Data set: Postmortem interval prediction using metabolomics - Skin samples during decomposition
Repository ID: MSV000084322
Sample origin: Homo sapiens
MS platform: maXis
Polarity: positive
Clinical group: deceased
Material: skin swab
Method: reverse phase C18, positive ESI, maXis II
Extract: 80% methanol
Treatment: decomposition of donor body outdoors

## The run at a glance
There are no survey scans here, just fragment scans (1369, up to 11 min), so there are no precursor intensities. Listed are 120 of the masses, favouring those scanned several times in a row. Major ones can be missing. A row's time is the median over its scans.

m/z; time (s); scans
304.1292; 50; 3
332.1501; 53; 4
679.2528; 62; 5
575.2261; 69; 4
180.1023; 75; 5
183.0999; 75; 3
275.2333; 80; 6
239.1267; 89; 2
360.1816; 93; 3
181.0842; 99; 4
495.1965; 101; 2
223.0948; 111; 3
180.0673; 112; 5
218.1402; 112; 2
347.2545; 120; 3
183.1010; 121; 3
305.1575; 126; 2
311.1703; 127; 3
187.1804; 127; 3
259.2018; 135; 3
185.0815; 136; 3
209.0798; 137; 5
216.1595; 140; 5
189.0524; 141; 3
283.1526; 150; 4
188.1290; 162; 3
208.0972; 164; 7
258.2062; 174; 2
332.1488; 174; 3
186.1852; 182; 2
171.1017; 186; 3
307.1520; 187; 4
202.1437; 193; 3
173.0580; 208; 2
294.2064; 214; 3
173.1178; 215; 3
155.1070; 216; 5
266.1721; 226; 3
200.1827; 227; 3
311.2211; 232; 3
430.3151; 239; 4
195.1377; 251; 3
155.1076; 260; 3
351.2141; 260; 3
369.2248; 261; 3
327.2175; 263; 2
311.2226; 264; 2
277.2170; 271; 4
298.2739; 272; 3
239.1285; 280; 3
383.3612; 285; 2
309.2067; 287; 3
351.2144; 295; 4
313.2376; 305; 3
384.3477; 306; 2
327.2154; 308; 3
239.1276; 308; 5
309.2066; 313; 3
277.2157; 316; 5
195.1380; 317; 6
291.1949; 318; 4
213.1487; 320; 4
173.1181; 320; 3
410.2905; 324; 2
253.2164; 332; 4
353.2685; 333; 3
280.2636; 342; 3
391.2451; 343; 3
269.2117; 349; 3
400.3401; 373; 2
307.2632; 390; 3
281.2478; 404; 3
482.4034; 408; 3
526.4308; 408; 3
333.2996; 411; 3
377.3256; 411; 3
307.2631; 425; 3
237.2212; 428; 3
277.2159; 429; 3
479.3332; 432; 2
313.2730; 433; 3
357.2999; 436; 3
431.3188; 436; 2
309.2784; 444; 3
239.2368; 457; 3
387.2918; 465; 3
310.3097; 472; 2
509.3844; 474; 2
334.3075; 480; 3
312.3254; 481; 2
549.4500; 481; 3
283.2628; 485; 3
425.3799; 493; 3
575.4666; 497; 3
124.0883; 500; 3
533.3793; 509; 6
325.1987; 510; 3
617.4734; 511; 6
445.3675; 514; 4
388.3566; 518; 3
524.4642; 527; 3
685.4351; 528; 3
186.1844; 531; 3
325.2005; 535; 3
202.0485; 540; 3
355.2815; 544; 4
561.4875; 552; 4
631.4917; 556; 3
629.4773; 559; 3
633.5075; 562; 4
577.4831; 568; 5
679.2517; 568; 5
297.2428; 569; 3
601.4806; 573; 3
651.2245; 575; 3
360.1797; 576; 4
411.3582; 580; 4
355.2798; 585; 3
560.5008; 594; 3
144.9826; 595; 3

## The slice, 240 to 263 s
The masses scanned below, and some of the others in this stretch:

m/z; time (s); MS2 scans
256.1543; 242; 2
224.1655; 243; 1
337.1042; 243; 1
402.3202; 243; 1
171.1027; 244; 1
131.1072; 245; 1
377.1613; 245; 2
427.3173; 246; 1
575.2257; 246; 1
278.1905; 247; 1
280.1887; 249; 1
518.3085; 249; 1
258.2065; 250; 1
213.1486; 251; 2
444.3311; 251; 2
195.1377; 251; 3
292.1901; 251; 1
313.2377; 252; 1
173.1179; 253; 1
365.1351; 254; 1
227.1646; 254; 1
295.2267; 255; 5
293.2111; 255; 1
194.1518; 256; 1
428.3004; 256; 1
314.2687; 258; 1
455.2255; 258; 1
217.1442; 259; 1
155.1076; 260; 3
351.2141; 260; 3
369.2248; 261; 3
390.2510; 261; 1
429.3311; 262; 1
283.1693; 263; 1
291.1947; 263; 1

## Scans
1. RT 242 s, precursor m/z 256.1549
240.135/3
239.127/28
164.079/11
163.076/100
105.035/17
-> Ion C13H22NO4+, likely [M+NH4]+ of C13H18O4; structure open. (p = 0.99).
Peak assignments: 105.035 C7H5O+; 163.076 C10H11O2+; 239.127 C13H19O4+

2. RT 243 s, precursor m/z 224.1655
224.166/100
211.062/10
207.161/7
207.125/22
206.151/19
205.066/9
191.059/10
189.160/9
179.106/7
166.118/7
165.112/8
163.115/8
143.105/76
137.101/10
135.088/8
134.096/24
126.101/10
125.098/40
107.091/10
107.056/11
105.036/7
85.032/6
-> The ion is C13H22NO2+. This scan alone may not settle the call.

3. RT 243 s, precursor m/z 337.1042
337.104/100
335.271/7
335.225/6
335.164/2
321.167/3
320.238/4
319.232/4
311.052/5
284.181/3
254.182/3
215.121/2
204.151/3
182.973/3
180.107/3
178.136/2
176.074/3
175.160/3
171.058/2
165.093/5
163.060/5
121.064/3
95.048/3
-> Best ion formula, uncertain: C18H18NaO5+. This ion alone may not settle the call.

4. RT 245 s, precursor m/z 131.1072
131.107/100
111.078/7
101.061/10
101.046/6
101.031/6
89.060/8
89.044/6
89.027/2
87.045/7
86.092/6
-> Best ion formula, uncertain: C7H15O2+.

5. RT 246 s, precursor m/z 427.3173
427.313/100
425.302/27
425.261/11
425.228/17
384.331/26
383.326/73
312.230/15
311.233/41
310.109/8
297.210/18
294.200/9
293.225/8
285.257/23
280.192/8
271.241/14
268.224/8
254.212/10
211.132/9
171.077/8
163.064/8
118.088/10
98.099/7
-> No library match. Candidate ion formulas, none certain: C23H43N2O5+ 0.33. Losses from the precursor: CO2 to 383.326. By mass alone: 118.088 C5H12NO2+.

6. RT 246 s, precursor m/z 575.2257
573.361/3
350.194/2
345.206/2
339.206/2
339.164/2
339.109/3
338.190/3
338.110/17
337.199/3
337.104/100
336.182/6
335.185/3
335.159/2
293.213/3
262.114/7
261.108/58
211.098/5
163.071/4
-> Best ion formula, uncertain: C31H36NaO9+. (p = 0.60).
Peak assignments: 211.098 C11H15O4+; 261.108 C13H18NaO4+

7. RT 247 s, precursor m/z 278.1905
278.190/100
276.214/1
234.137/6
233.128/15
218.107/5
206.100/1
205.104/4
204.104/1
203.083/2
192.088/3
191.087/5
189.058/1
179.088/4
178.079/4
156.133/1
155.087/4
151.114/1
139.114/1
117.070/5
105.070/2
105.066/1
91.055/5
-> The ion is C20H24N+. This scan alone may not settle the call.

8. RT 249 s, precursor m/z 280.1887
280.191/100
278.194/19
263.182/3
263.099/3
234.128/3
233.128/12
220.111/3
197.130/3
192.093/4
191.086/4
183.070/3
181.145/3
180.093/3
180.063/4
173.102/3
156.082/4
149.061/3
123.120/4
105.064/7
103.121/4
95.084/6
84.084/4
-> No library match. Formula: undetermined. By mass alone: 103.121 C5H15N2+.

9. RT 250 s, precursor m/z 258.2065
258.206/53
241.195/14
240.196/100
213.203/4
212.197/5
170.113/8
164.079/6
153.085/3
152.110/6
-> Ion C14H28NO3+, likely [M+H]+ of C14H27NO3; structure open. (p = 0.71).
Peak assignments: 240.196 C14H26NO2+; 258.206 C14H28NO3+ precursor

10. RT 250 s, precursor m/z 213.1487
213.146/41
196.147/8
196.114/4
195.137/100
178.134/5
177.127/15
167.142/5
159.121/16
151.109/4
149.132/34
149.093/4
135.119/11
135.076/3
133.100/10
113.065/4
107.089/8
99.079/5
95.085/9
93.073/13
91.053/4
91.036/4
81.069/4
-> Ion C12H21O3+, likely [M+H]+ of C12H20O3; structure open. (p = 0.81).
Peak assignments: 81.069 C6H9+; 95.085 C7H11+; 133.100 C10H13+; 149.132 C11H17+; 167.142 C11H19O+; 177.127 C12H17O+; 195.137 C12H19O2+; 213.146 C12H21O3+ precursor
Possible structures (probability): Dodecanedioic acid, O=C(O)CCCCCCCCCCC(=O)O as [M+H-H2O]+ 17%; oxacyclotridecane-2,9-dione, O=C1CCCCCCC(=O)OCCCC1 as [M+H]+ 5%; not listed 78%

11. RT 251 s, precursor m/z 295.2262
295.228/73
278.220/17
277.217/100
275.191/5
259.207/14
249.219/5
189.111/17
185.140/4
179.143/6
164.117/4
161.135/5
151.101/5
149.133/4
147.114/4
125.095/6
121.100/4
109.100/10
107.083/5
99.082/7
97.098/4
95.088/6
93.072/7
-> Ion C18H31O3+, likely [M+H]+ of C18H30O3; structure open. (p = 0.91). Likely class: Fatty Acyls.
Peak assignments: 99.082 C6H11O+; 109.100 C8H13+; 125.095 C8H13O+; 149.133 C11H17+; 179.143 C12H19O+; 249.219 C17H29O+; 259.207 C18H27O+; 277.217 C18H29O2+; 295.228 C18H31O3+ precursor

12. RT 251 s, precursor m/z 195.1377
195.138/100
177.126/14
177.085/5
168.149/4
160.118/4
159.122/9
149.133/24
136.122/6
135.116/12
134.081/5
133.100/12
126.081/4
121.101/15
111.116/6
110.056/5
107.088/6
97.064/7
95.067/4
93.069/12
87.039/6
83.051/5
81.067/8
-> Elutes with scan 10, and together they fit one molecule, C12H20O3, as [M+H]+ there and [M+H-H2O]+ here. That would make the ion C12H19O2+.
Peak assignments: 93.069 C7H9+; 97.064 C6H9O+; 111.116 C8H15+; 121.101 C9H13+; 133.100 C10H13+; 135.116 C10H15+; 149.133 C11H17+; 177.126 C12H17O+; 195.138 C12H19O2+ precursor
Possible structures for C12H18O2 [M+H]+ (probability): Cnidilide, CCCCC1OC(=O)C2C=CCCC12 6%; 6-(1-bicyclo[2.2.1]heptanyl)oxan-2-one, O=C1CCCC(C23CCC(CC2)C3)O1 4%; not listed 90%

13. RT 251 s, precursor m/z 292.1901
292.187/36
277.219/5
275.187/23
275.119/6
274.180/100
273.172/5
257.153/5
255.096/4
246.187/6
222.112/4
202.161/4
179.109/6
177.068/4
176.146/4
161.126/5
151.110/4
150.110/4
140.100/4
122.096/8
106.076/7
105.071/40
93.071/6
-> Ion C17H26NO3+, likely [M+H]+ of C17H25NO3; structure open. (p = 0.84).
Peak assignments: 93.071 C7H9+; 105.071 C8H9+; 122.096 C8H12N+; 179.109 C11H15O2+; 202.161 C14H20N+; 246.187 C16H24NO+; 257.153 C17H21O2+; 274.180 C17H24NO2+

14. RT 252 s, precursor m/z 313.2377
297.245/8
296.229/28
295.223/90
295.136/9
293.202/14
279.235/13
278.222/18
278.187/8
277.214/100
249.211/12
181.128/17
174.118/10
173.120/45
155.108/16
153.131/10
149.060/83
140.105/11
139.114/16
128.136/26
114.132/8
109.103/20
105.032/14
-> Best ion formula, uncertain: C18H33O4+.

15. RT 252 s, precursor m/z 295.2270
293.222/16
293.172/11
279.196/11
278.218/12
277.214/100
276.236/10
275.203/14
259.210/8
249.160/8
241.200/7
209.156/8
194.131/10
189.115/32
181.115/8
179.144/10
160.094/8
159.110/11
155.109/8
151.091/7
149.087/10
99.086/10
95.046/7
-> The ion is C18H31O3+. (p = 0.98).
Peak assignments: 179.144 C12H19O+; 277.214 C18H29O2+; 279.196 C17H27O3+

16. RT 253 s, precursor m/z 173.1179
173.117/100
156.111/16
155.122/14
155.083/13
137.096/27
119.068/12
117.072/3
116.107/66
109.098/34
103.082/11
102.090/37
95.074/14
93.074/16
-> The ion is C9H17O3+. This scan alone may not settle the call.

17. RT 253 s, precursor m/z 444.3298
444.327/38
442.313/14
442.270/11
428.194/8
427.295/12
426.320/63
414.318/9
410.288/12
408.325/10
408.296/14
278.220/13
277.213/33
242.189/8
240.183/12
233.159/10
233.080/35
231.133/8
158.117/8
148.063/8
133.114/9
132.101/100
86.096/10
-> Best ion formula, uncertain: C24H46NO6+. (p = 0.60).
Peak assignments: 86.096 C5H12N+; 132.101 C6H14NO2+; 158.117 C8H16NO2+; 242.189 C17H24N+; 410.288 C23H40NO5+; 414.318 C23H44NO5+; 426.320 C24H44NO5+; 444.327 C24H46NO6+ precursor

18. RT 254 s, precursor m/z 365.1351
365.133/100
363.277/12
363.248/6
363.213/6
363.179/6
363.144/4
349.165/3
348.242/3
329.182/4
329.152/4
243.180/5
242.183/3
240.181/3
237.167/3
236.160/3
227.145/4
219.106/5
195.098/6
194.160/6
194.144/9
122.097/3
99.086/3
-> The ion is C20H22NaO5+. This ion alone may not settle the call.

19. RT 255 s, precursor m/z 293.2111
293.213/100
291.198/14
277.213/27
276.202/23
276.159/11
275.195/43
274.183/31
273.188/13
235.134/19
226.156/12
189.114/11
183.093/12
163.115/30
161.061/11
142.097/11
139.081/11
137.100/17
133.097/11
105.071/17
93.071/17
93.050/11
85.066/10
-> Best ion formula, uncertain: C18H29O3+. This scan alone may not settle the call.

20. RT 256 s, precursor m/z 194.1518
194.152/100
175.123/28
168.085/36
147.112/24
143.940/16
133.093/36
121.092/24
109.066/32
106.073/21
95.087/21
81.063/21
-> Best ion formula, uncertain: C10H21NNaO+. This ion alone may not settle the call. Some main peaks are unassigned, so the spectrum may be mixed.

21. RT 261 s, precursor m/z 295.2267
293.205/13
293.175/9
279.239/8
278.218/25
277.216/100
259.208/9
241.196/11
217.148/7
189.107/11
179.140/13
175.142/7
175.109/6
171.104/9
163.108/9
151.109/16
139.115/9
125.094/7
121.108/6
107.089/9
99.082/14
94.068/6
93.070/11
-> Ion C18H31O3+, likely [M+H]+ of C18H30O3; structure open. (p = 0.84). Likely class: Fatty Acyls.
Peak assignments: 93.070 C7H9+; 99.082 C6H11O+; 241.196 C18H25+; 259.208 C18H27O+; 277.216 C18H29O2+

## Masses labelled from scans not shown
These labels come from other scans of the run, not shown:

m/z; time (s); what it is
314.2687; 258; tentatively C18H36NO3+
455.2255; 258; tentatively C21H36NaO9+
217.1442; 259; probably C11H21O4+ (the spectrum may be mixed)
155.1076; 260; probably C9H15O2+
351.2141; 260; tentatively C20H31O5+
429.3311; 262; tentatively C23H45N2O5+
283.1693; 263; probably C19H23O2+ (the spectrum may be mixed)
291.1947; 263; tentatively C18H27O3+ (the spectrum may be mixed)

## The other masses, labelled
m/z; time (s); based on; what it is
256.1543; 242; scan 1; probably C13H18O4 [M+NH4]+
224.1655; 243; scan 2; probably C13H22NO2+
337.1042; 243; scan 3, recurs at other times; tentatively C18H18NaO5+ (perhaps background, or a peak's tail)
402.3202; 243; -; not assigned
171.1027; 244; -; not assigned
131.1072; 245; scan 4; tentatively C7H15O2+
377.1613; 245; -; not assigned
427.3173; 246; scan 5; not assigned
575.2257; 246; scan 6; tentatively C31H36NaO9+
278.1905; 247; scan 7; probably C20H24N+
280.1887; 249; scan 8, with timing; probably [M+Na]+ of the molecule that gives 258.2065 (C14H27NO3)
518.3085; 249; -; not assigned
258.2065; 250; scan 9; probably C14H27NO3 [M+H]+
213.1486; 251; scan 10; probably C12H20O3 [M+H]+
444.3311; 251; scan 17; tentatively C24H46NO6+
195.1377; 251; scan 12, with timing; probably [M+H-H2O]+ of the molecule that gives 213.1486 (C12H20O3)
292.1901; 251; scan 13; probably C17H25NO3 [M+H]+
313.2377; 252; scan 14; tentatively C18H33O4+
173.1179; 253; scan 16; probably C9H17O3+
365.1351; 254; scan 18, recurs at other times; probably C20H22NaO5+ (perhaps background, or a peak's tail)
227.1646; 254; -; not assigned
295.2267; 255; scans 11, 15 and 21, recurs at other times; probably C18H30O3 [M+H]+ (perhaps background, or a peak's tail)
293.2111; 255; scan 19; tentatively C18H29O3+
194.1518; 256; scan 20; tentatively C10H21NNaO+ (the spectrum may be mixed)
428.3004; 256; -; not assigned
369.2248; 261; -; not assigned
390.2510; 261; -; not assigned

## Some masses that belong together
- At 250 s, 2 masses probably come from one molecule, C14H27NO3: 258.2065 [M+H]+ and 280.1887 [M+Na]+.
- At 251 s, 2 masses probably come from one molecule, C12H20O3: 213.1486 [M+H]+ and 195.1377 [M+H-H2O]+.